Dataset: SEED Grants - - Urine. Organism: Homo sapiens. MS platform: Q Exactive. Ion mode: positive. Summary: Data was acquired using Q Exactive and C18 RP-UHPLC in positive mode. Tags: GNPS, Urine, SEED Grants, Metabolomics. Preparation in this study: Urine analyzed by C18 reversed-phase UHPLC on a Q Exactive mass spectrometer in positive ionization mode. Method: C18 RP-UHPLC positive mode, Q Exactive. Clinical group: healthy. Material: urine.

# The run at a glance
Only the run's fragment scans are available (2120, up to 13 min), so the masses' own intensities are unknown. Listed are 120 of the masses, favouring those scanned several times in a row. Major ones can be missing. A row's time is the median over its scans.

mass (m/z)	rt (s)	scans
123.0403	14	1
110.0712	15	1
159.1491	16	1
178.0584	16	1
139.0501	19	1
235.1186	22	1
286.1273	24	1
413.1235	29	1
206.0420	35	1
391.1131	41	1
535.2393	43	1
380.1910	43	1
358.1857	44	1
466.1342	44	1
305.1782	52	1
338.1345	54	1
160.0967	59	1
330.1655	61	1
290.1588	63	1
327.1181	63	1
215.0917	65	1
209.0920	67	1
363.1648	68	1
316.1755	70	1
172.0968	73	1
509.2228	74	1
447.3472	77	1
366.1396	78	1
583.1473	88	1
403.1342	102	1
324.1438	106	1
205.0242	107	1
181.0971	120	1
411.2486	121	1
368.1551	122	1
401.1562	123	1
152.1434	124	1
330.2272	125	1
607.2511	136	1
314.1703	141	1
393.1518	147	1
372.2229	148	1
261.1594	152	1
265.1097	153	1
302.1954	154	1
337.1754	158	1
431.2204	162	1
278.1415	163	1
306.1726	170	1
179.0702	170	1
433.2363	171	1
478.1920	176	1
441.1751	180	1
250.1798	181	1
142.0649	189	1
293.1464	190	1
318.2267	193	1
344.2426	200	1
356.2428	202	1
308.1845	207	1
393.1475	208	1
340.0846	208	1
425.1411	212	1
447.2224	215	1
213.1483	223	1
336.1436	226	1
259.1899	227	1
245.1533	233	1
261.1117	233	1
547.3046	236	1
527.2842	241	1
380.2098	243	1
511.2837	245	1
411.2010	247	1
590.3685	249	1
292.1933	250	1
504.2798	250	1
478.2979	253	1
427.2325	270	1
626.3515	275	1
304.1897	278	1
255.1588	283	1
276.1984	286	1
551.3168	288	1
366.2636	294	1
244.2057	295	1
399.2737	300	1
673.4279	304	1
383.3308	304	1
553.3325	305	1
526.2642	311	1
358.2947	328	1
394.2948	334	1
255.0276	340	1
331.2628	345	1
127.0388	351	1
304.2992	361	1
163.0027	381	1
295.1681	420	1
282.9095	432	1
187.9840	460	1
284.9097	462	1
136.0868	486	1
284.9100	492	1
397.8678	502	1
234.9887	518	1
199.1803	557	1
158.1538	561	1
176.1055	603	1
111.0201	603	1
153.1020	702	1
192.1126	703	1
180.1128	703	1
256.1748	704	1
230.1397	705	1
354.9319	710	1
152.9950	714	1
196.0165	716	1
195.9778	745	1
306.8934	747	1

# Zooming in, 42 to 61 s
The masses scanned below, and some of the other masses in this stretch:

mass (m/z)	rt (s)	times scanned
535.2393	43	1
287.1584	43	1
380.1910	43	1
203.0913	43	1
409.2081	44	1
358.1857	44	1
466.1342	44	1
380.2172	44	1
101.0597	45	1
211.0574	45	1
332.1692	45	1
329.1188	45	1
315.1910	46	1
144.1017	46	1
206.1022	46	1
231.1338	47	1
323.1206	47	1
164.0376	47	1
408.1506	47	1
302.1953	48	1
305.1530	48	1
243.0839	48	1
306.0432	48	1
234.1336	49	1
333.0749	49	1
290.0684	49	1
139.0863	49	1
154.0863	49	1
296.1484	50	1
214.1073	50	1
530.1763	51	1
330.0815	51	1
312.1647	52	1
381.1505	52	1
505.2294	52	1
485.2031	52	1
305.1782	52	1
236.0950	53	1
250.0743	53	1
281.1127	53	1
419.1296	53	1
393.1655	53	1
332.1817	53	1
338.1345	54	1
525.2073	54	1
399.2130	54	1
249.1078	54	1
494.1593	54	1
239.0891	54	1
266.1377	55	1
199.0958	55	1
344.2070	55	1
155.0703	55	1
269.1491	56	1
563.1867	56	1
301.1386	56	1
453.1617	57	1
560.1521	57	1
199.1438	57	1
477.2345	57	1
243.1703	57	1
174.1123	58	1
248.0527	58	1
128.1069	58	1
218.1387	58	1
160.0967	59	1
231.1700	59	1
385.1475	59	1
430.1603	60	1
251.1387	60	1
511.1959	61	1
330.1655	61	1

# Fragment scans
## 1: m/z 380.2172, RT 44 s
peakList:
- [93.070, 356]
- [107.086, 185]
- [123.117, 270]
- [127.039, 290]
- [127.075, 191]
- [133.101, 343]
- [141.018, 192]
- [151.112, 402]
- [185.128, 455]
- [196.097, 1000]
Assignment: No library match. Tentative formulas, best first: C19H30N3O5+, score 0.69. The first would be C19H29N3O5 as [M+H]+. If C19H30N3O5+: peaks explained: 196.097 C10H14NO3+, 185.128 C9H17N2O2+, 151.112 C10H15O+, 141.018 C6H5O4+, 133.101 C10H13+, 127.075 C7H11O2+, 127.039 C6H7O3+, 123.117 C9H15+, 107.086 C8H11+, 93.070 C7H9+.

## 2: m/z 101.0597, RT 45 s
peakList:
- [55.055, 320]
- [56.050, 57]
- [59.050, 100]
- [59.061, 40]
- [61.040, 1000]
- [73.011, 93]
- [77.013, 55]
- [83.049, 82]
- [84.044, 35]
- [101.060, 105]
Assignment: Likely formula C5H8O2 ([M+H]+, ion C5H9O2+). Some main peaks are unassigned, so the spectrum may be mixed.

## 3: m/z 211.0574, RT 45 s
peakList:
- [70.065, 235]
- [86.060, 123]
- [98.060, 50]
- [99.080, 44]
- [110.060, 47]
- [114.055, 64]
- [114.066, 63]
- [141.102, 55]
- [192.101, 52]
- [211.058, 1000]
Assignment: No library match. No confident formula. Fragments with one fitting formula: 114.066 C4H8N3O+, 99.080 C6H11O+.

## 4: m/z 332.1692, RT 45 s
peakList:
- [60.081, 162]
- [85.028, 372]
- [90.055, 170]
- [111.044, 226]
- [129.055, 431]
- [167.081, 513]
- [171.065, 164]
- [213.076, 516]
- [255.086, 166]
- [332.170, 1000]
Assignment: Likely formula C15H25NO7 ([M+H]+, ion C15H26NO7+).
Peaks:
  60.081 C3H10N+
  85.028 C4H5O2+
  90.055 C3H8NO2+
  111.044 C6H7O2+
  129.055 C6H9O3+
  171.065 C8H11O4+ (C7H15NO3 lost)
  213.076 C10H13O5+ (C5H13NO2 lost)
  255.086 C12H15O6+
  332.170 precursor

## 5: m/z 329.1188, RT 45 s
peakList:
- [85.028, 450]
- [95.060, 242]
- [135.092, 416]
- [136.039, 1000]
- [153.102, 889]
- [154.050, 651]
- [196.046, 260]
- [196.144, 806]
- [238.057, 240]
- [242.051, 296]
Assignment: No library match. No confident formula. Mass differences fit C3H9NO2 to 238.057. Fragments with one fitting formula: 95.060 C5H7N2+, 85.028 C4H5O2+.

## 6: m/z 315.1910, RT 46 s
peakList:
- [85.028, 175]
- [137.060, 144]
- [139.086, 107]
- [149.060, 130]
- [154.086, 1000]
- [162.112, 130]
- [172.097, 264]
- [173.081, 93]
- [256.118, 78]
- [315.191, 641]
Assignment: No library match. Tentative formulas, best first: C15H27N2O5+, score 0.70. The first would be C15H26N2O5 as [M+H]+. If C15H27N2O5+: assigned product ions: 256.118 C12H18NO5+, 173.081 C8H13O4+, 172.097 C8H14NO3+, 162.112 C7H16NO3+, 154.086 C8H12NO2+, 149.060 C9H9O2+, 139.086 C7H11N2O+, 137.060 C8H9O2+, 85.028 C4H5O2+.

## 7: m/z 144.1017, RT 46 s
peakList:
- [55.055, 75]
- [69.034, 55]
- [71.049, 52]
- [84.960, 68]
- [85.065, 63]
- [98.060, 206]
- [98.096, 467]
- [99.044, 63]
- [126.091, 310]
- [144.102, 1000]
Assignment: The ion is C7H14NO2+.
Peaks:
  55.055 C4H7+ (C3H7NO2 lost)
  69.034 C4H5O+ (C3H9NO lost)
  71.049 C4H7O+ (C3H7NO lost)
  85.065 C5H9O+ (C2H5NO lost)
  98.060 C5H8NO+ (C2H6O lost)
  98.096 C6H12N+ (CH2O2 lost)
  99.044 C5H7O2+ (C2H7N lost)
  126.091 C7H12NO+ (H2O lost)
  144.102 precursor

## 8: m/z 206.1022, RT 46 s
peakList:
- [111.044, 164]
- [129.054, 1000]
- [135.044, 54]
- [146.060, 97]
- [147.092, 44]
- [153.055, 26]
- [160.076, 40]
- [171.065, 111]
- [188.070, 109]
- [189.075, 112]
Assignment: Likely formula C8H12O5 ([M+NH4]+, ion C8H16NO5+).
Chance of each structure for C8H12O5 [M+NH4]+:
  2-[(2S,5R)-5-(carboxymethyl)oxolan-2-yl]acetic acid, O=C(O)CC1CCC(CC(=O)O)O1 0.28
  not listed 0.72
Peaks:
  111.044 C6H7O2+
  129.054 C6H9O3+ (C2H7NO2 lost)
  135.044 C8H7O2+
  171.065 C8H11O4+ (H2O + NH3 lost)
  189.075 C8H13O5+ (NH3 lost)

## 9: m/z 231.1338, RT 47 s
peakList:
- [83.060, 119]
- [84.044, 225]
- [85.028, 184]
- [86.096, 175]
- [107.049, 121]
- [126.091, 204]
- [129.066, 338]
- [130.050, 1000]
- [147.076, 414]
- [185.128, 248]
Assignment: Likely formula C10H18N2O4 ([M+H]+, ion C10H19N2O4+). Likely class: Carboxylic acids and derivatives.
Chance of each structure for C10H18N2O4 [M+H]+:
  valerylglutamine, CCCCC(=O)NC(CCC(N)=O)C(=O)O 0.21
  isovalerylglutamine, CC(C)CC(=O)NC(CCC(N)=O)C(=O)O 0.06
  not listed 0.73
Peaks:
  83.060 C4H7N2+ (C6H12O4 lost)
  84.044 C4H6NO+ (C6H13NO3 lost)
  85.028 C4H5O2+ (C6H14N2O2 lost)
  86.096 C5H12N+ (C5H7NO4 lost)
  107.049 C7H7O+
  126.091 C7H12NO+ (C3H7NO3 lost)
  129.066 C5H9N2O2+ (C5H10O2 lost)
  130.050 C5H8NO3+ (C5H11NO lost)
  147.076 C5H11N2O3+ (C5H8O lost)
  185.128 C9H17N2O2+ (CH2O2 lost)

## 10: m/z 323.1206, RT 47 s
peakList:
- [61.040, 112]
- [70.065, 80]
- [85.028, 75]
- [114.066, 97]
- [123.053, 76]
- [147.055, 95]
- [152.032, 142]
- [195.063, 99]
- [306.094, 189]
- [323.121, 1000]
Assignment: Likely formula C13H20N2O6 ([M+Na]+, ion C13H20N2NaO6+). Likely class: Carboxylic acids and derivatives.
Peaks:
  70.065 C4H8N+
  85.028 C4H5O2+
  123.053 C4H8N2NaO+
  147.055 C8H7N2O+
  152.032 C5H7NNaO3+ (C8H13NO3 lost)
  195.063 C8H12NaO4+ (C5H8N2O2 lost)
  306.094 C13H17NNaO6+ (NH3 lost)
  323.121 precursor

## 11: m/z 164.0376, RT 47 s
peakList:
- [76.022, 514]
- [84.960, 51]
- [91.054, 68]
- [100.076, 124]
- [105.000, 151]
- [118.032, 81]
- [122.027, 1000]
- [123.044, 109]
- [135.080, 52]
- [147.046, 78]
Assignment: [M+H]+ of C5H9NO3S. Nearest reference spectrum N-acetyl-l-cysteine, CC(=O)NC(CS)C(=O)O; the fit is partial, so an isomer is as likely. Compound class: Organic acids and derivatives > Carboxylic acids and derivatives.
Peaks:
  76.022 C2H6NS+ (C3H4O3 lost)
  105.000 C3H5O2S+ (C2H5NO lost)
  118.032 C4H8NOS+ (CH2O2 lost)
  122.027 C3H8NO2S+ (C2H2O lost)

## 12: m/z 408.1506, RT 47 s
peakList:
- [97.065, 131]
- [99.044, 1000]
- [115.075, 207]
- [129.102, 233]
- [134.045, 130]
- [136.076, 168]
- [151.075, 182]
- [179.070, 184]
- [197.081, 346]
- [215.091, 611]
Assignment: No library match. Tentative formulas, best first: C17H22N5O7+, score 0.33. Fragments with one fitting formula: 136.076 C8H10NO+, 129.102 C6H13N2O+, 115.075 C6H11O2+, 99.044 C5H7O2+, 97.065 C6H9O+.

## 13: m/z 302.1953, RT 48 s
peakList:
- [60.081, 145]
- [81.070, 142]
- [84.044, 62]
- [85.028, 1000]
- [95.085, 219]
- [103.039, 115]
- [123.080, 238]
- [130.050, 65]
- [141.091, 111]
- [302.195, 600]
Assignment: Fragments are those of a acylcarnitine. Mass fits CAR 8:1;O, C15H27NO5, as [M+H]+. Only the carbons, unsaturation and extra oxygens of the chain are known.
Peaks:
  60.081 C3H10N+
  81.070 C6H9+
  84.044 C4H6NO+
  85.028 C4H5O2+
  95.085 C7H11+
  103.039 C4H7O3+ (C11H21NO2 lost)
  123.080 C8H11O+ (C7H17NO4 lost)
  130.050 C5H8NO3+ (C10H20O2 lost)
  141.091 C8H13O2+ (C7H15NO3 lost)
  302.195 precursor

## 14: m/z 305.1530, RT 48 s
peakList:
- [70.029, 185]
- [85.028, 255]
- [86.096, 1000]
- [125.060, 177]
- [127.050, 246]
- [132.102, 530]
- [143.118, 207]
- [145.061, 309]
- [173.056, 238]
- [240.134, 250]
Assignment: Tentative composition C12H22N3O6+. What was isolated is the M+1 isotope of that ion.

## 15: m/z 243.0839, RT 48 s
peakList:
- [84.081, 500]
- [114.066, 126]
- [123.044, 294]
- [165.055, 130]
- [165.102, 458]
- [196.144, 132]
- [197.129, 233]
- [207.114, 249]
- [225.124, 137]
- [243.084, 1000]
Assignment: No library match. No confident formula. Fragments with one fitting formula: 114.066 C4H8N3O+, 84.081 C5H10N+.

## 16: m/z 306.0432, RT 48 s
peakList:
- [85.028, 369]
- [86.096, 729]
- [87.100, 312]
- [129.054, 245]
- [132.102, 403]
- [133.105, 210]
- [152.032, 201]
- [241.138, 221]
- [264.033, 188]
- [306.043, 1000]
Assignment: Likely formula C9H17NO5S2 ([M+Na]+, ion C9H17NNaO5S2+). Likely class: Carboxylic acids and derivatives. Another ion of the same compound would help confirm this.
Peaks:
  85.028 C4H5O2+
  86.096 C5H12N+
  129.054 C6H9O3+ (C3H8NNaO2S2 lost)
  132.102 C6H14NO2+ (C3H3NaO3S2 lost)
  133.105 C7H17S+ (C2NNaO5S lost)
  152.032 C5H7NNaO3+ (C4H10O2S2 lost)
  264.033 C7H15NNaO4S2+ (C2H2O lost)
  306.043 precursor

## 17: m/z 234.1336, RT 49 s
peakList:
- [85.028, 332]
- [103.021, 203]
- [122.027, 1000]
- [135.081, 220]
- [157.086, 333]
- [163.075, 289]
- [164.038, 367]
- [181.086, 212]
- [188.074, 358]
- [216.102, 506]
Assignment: Likely formula C10H16O5 ([M+NH4]+, ion C10H20NO5+). This scan alone may not settle the call.
Peaks:
  85.028 C4H5O2+ (C6H15NO3 lost)
  135.081 C9H11O+
  157.086 C8H13O3+ (C2H7NO2 lost)
  163.075 C10H11O2+
  181.086 C10H13O3+ (2 H2O + NH3 lost)

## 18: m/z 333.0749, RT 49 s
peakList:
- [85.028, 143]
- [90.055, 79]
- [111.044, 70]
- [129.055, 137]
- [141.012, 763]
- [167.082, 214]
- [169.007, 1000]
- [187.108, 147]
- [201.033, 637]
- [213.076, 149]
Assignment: Likely COC(=O)Cc1cn(C2OC(CO)C(O)C2O)c(=S)[nH]c1=O (C12H16N2O7S, [M+H]+). Likely class: Pyrimidine nucleosides.
Chance of each structure:
  COC(=O)Cc1cn(C2OC(CO)C(O)C2O)c(=S)[nH]c1=O as [M+H]+ 0.72
  COC(=O)CSc1[nH]c(=O)cc[n+]1C1OC(CO)C(O)C1O as [M+H]+ 0.04
  not listed 0.24
Peaks:
  85.028 C4H5O2+
  90.055 C3H8NO2+
  111.044 C6H7O2+
  129.055 C6H9O3+
  141.012 C5H5N2OS+ (C7H12O6 lost)
  167.082 C8H11N2O2+ (C4H6O5S lost)
  169.007 C6H5N2O2S+ (C6H12O5 lost)
  187.108 C8H15N2O3+ (C4H2O4S lost)
  201.033 C7H9N2O3S+ (C5H8O4 lost)
  213.076 C10H13O5+ (C2H4N2O2S lost)

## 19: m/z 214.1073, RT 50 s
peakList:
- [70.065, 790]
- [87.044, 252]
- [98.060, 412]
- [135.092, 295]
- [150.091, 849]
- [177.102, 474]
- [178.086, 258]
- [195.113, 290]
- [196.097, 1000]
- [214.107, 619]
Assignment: Appears at about the same time as scan 9, and the two masses fit one molecule, C10H18N2O4, as [M+H]+ there and [M+H-NH3]+ here. The ion is then C10H16NO4+.
Peaks:
  70.065 C4H8N+ (C6H8O4 lost)
  87.044 C4H7O2+ (C6H9NO2 lost)
  98.060 C5H8NO+ (C5H8O3 lost)
  150.091 C9H12NO+ (CH2O2 + H2O lost)
  178.086 C10H12NO2+ (2 H2O lost)
  196.097 C10H14NO3+ (H2O lost)
  214.107 precursor

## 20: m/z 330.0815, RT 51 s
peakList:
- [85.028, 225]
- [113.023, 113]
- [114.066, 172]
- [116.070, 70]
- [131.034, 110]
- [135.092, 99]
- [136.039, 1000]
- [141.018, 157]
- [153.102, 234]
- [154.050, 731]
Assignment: Likely formula C13H15NO9 ([M+H]+, ion C13H16NO9+). Likely class: Organooxygen compounds.
Peaks:
  85.028 C4H5O2+
  113.023 C5H5O3+
  116.070 C5H10NO2+
  131.034 C5H7O4+ (C8H9NO5 lost)
  136.039 C7H6NO2+ (C6H10O7 lost)
  141.018 C6H5O4+ (C7H11NO5 lost)
  154.050 C7H8NO3+ (C6H8O6 lost)

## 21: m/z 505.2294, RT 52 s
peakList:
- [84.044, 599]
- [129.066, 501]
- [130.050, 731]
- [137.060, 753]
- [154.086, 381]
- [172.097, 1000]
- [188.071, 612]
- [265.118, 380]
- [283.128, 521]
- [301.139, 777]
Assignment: Likely formula C24H32N4O8 ([M+H]+, ion C24H33N4O8+). Likely class: Carboxylic acids and derivatives.
Peaks:
  84.044 C4H6NO+
  129.066 C5H9N2O2+
  130.050 C5H8NO3+
  137.060 C8H9O2+
  154.086 C8H12NO2+
  172.097 C8H14NO3+
  188.071 C11H10NO2+
  265.118 C13H17N2O4+
  283.128 C13H19N2O5+
  301.139 C13H21N2O6+

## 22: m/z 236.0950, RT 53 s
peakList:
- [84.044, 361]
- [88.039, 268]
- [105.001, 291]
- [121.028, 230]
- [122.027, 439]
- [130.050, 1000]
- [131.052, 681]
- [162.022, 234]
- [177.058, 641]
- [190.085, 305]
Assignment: Likely formula C9H17NO4S ([M+H]+, ion C9H18NO4S+). Likely class: Carboxylic acids and derivatives.
Chance of each structure for C9H17NO4S [M+H]+:
  2-acetamido-3-(4-hydroxybutan-2-ylsulfanyl)propanoic acid, CC(=O)NC(CSC(C)CCO)C(=O)O 0.12
  CC(=O)NC(CSCC(C)CO)C(=O)O 0.05
  not listed 0.83
Peaks:
  84.044 C4H6NO+ (C5H12O3S lost)
  88.039 C3H6NO2+ (C6H12O2S lost)
  105.001 C3H5O2S+ (C6H13NO2 lost)
  121.028 C7H5O2+
  122.027 C3H8NO2S+ (C6H10O2 lost)
  130.050 C5H8NO3+ (C4H10OS lost)
  131.052 C6H11OS+ (C3H7NO3 lost)
  162.022 C5H8NO3S+ (C4H10O lost)
  177.058 C7H13O3S+ (C2H5NO lost)

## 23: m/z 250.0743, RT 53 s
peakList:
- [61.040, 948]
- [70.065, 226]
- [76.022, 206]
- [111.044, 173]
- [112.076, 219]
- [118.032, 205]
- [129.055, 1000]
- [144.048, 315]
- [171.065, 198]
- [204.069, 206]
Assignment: Likely formula C9H15NO5S ([M+H]+, ion C9H16NO5S+). Likely class: Carboxylic acids and derivatives.
Chance of each structure for C9H15NO5S [M+H]+:
  CC(=O)NC(CSCC(C)C(=O)O)C(=O)O 0.15
  3-[(2R)-2-acetamido-2-carboxyethyl]sulfanylbutanoic acid, CC(=O)NC(CSC(C)CC(=O)O)C(=O)O 0.10
  not listed 0.75
Peaks:
  70.065 C4H8N+ (C5H8O5S lost)
  76.022 C2H6NS+ (C7H10O5 lost)
  111.044 C6H7O2+ (C3H9NO3S lost)
  112.076 C6H10NO+ (C3H6O4S lost)
  118.032 C4H8NOS+ (C5H8O4 lost)
  129.055 C6H9O3+ (C3H7NO2S lost)
  144.048 C6H10NOS+ (C3H6O4 lost)
  171.065 C8H11O4+ (CH5NOS lost)
  204.069 C8H14NO3S+ (CH2O2 lost)

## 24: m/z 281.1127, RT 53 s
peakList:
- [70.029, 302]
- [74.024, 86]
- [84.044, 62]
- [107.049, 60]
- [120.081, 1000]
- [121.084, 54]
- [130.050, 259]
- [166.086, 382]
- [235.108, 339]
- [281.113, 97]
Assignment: The ion is C13H17N2O5+.
Peaks:
  70.029 C3H4NO+
  74.024 C2H4NO2+
  84.044 C4H6NO+ (C9H11NO4 lost)
  107.049 C7H7O+ (C6H10N2O4 lost)
  120.081 C8H10N+ (C5H7NO5 lost)
  130.050 C5H8NO3+ (C8H9NO2 lost)
  166.086 C9H12NO2+ (C4H5NO3 lost)
  235.108 C12H15N2O3+ (CH2O2 lost)
  281.113 precursor

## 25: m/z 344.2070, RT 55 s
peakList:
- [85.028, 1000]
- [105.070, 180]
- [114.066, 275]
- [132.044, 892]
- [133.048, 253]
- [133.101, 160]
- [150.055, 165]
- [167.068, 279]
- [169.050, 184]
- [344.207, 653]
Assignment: acylcarnitine; CAR 10:2;O2; C17H29NO6; [M+H]+.
Peaks:
  85.028 C4H5O2+
  105.070 C8H9+
  132.044 C8H6NO+
  133.101 C10H13+
  150.055 C8H8NO2+
  169.050 C8H9O4+ (C9H21NO2 lost)
  344.207 precursor

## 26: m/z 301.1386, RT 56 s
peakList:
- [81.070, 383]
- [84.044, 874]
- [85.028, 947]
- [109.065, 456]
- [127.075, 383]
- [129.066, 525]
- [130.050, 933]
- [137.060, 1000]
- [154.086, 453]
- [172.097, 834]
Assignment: The ion is C13H21N2O6+. Likely class: Carboxylic acids and derivatives.
Peaks:
  81.070 C6H9+
  84.044 C4H6NO+
  85.028 C4H5O2+
  109.065 C7H9O+ (C6H12N2O5 lost)
  127.075 C7H11O2+ (C6H10N2O4 lost)
  129.066 C5H9N2O2+ (C8H12O4 lost)
  130.050 C5H8NO3+ (C8H13NO3 lost)
  137.060 C8H9O2+ (C5H12N2O4 lost)
  154.086 C8H12NO2+ (C5H9NO4 lost)
  172.097 C8H14NO3+ (C5H7NO3 lost)

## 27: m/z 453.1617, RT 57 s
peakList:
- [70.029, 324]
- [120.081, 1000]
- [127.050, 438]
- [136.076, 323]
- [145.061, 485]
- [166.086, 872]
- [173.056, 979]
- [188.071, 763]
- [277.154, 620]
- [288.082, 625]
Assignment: Likely formula C19H24N4O9 ([M+H]+, ion C19H25N4O9+).
Chance of each structure for C19H24N4O9 [M+H]+:
  NCC(=O)NC(CC(=O)O)C(=O)NC(CC(=O)O)C(=O)NC(Cc1ccccc1)C(=O)O (in silico) 0.07
  NC(CC(=O)O)C(=O)NCC(=O)NC(CC(=O)O)C(=O)NC(Cc1ccccc1)C(=O)O (in silico) 0.04
  not listed 0.89
Peaks:
  70.029 C3H4NO+
  120.081 C8H10N+
  127.050 C5H7N2O2+
  136.076 C8H10NO+
  145.061 C5H9N2O3+
  166.086 C9H12NO2+
  173.056 C6H9N2O4+
  188.071 C11H10NO2+
  277.154 C15H21N2O3+ (C4H4N2O6 lost)
  288.082 C10H14N3O7+ (C9H11NO2 lost)

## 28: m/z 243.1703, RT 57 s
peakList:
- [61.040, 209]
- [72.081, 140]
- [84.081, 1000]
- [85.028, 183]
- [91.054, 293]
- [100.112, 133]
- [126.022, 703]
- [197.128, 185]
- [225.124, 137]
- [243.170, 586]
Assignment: Likely formula C12H22N2O3 ([M+H]+, ion C12H23N2O3+). Likely class: Carboxylic acids and derivatives.
Peaks:
  72.081 C4H10N+ (C8H13NO3 lost)
  84.081 C5H10N+ (C7H13NO3 lost)
  85.028 C4H5O2+ (C8H18N2O lost)
  91.054 C7H7+
  100.112 C6H14N+ (C6H9NO3 lost)
  197.128 C10H17N2O2+ (C2H6O lost)
  243.170 precursor

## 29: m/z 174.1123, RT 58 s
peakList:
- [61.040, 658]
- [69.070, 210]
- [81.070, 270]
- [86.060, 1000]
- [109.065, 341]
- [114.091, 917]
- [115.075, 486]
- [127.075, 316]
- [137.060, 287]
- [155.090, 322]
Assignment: Likely formula C8H15NO3 ([M+H]+, ion C8H16NO3+).
Peaks:
  69.070 C5H9+ (C3H7NO3 lost)
  81.070 C6H9+ (C2H7NO3 lost)
  86.060 C4H8NO+ (C4H8O2 lost)
  109.065 C7H9O+
  114.091 C6H12NO+ (C2H4O2 lost)
  115.075 C6H11O2+ (C2H5NO lost)
  127.075 C7H11O2+ (CH5NO lost)

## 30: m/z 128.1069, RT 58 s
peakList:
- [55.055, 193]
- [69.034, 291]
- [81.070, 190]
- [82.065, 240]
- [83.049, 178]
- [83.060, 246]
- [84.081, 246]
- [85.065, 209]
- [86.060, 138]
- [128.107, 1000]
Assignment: The ion is C7H14NO+.
Peaks:
  55.055 C4H7+ (C3H7NO lost)
  69.034 C4H5O+ (C3H9N lost)
  81.070 C6H9+ (CH5NO lost)
  82.065 C5H8N+ (C2H6O lost)
  83.049 C5H7O+ (C2H7N lost)
  84.081 C5H10N+ (C2H4O lost)
  85.065 C5H9O+ (C2H5N lost)
  86.060 C4H8NO+ (C3H6 lost)
  128.107 precursor

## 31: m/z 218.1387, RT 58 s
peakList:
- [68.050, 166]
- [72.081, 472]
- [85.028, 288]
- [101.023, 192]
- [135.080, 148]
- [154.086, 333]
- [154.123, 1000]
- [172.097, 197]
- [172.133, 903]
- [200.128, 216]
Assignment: The ion is C10H20NO4+. Likely class: Carboxylic acids and derivatives.
Peaks:
  68.050 C4H6N+ (C6H14O4 lost)
  72.081 C4H10N+ (C6H10O4 lost)
  85.028 C4H5O2+ (C6H15NO2 lost)
  101.023 C4H5O3+ (C6H15NO lost)
  135.080 C9H11O+
  154.086 C8H12NO2+
  154.123 C9H16NO+ (CH2O2 + H2O lost)
  172.097 C8H14NO3+ (C2H6O lost)
  172.133 C9H18NO2+ (CH2O2 lost)
  200.128 C10H18NO3+ (H2O lost)

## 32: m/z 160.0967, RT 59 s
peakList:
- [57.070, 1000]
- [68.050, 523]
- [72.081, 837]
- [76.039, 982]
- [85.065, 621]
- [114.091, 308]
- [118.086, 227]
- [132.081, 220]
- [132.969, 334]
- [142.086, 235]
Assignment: Likely formula C7H13NO3 ([M+H]+, ion C7H14NO3+). Likely class: Carboxylic acids and derivatives.
Chance of each structure for C7H13NO3 [M+H]+:
  Gly-C5:0, CCCCC(=O)NCC(=O)O 0.11
  not listed 0.89
Peaks:
  57.070 C4H9+ (C3H5NO3 lost)
  68.050 C4H6N+ (C3H8O3 lost)
  72.081 C4H10N+ (C3H4O3 lost)
  76.039 C2H6NO2+ (C5H8O lost)
  85.065 C5H9O+ (C2H5NO2 lost)
  114.091 C6H12NO+ (CH2O2 lost)
  118.086 C5H12NO2+ (C2H2O lost)
  142.086 C7H12NO2+ (H2O lost)

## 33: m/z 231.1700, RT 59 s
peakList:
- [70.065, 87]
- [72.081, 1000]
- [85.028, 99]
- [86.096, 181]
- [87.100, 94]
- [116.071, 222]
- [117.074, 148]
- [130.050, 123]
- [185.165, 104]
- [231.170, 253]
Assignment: Likely formula C11H22N2O3 ([M+H]+, ion C11H23N2O3+). Likely class: Carboxylic acids and derivatives. This scan alone may not settle the call.
Chance of each structure for C11H22N2O3 [M+H]+:
  ValylIsoleucine, CCC(C)C(NC(=O)C(N)C(C)C)C(=O)O 0.06
  Valylleucine, CC(C)CC(NC(=O)C(N)C(C)C)C(=O)O 0.04
  not listed 0.90
Peaks:
  70.065 C4H8N+ (C7H15NO3 lost)
  72.081 C4H10N+ (C7H13NO3 lost)
  85.028 C4H5O2+ (C7H18N2O lost)
  86.096 C5H12N+ (C6H11NO3 lost)
  116.071 C5H10NO2+ (C6H13NO lost)
  130.050 C5H8NO3+ (C6H15N lost)
  185.165 C10H21N2O+ (CH2O2 lost)
  231.170 precursor

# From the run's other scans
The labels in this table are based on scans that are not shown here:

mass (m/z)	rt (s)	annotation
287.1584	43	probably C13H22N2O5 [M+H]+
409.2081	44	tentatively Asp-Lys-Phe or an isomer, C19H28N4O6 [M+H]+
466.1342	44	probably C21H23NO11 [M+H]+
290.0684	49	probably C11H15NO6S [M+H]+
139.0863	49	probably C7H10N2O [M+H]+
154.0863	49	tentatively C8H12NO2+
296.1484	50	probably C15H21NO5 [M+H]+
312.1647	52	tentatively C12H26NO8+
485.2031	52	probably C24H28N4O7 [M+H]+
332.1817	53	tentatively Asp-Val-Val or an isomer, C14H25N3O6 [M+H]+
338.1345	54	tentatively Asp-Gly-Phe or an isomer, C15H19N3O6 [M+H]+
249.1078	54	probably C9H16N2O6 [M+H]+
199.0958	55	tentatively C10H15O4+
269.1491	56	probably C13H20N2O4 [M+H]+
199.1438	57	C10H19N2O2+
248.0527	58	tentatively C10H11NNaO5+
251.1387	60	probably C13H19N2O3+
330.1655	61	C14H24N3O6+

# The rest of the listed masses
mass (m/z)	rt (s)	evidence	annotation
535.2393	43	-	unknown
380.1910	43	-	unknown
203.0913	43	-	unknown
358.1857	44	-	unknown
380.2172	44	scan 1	unknown
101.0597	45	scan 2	probably C5H8O2 [M+H]+ (the spectrum may be mixed)
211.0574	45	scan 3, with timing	probably [M+Na]+ of the molecule that gives 206.1022 (C8H12O5)
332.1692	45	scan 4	probably C15H25NO7 [M+H]+
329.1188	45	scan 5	unknown
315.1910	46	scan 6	unknown
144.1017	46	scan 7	C7H14NO2+
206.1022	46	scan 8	probably C8H12O5 [M+NH4]+
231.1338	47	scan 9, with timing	probably [M+NH4]+ of the molecule that gives 214.1073 (C10H15NO4)
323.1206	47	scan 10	probably C13H20N2O6 [M+Na]+
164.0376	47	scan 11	tentatively N-acetyl-l-cysteine or an isomer, C5H9NO3S [M+H]+
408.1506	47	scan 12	unknown
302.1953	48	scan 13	CAR 8:1;O, C15H27NO5 [M+H]+
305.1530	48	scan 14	perhaps an isotope peak of C12H22N3O6+
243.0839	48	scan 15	unknown
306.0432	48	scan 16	probably C9H17NO5S2 [M+Na]+
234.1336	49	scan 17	probably C10H16O5 [M+NH4]+
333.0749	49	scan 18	likely COC(=O)Cc1cn(C2OC(CO)C(O)C2O)c(=S)[nH]c1=O, C12H16N2O7S [M+H]+
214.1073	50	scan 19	probably C10H15NO4 [M+H]+
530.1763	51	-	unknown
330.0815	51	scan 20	probably C13H15NO9 [M+H]+
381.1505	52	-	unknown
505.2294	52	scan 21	probably C24H32N4O8 [M+H]+
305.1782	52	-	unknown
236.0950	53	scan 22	probably C9H17NO4S [M+H]+
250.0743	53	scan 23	probably C9H15NO5S [M+H]+
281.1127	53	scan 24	C13H17N2O5+
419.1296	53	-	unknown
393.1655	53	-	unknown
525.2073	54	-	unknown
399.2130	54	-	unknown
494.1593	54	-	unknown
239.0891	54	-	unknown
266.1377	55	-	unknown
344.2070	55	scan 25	CAR 10:2;O2, C17H29NO6 [M+H]+
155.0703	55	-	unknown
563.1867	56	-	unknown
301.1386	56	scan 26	C13H21N2O6+
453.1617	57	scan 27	probably C19H24N4O9 [M+H]+
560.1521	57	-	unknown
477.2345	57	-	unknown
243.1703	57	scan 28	probably C12H22N2O3 [M+H]+
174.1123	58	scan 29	probably C8H15NO3 [M+H]+
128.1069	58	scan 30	C7H14NO+
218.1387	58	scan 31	C10H20NO4+
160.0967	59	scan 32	probably C7H13NO3 [M+H]+
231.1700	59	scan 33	probably C11H22N2O3 [M+H]+
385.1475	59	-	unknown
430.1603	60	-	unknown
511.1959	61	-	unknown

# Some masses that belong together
- At 46 s, 2 masses probably come from one molecule, C8H12O5: 206.1022 [M+NH4]+ and 211.0574 [M+Na]+.
- At 50 s, 2 masses probably come from one molecule, C10H15NO4: 214.1073 [M+H]+ and 231.1338 [M+NH4]+.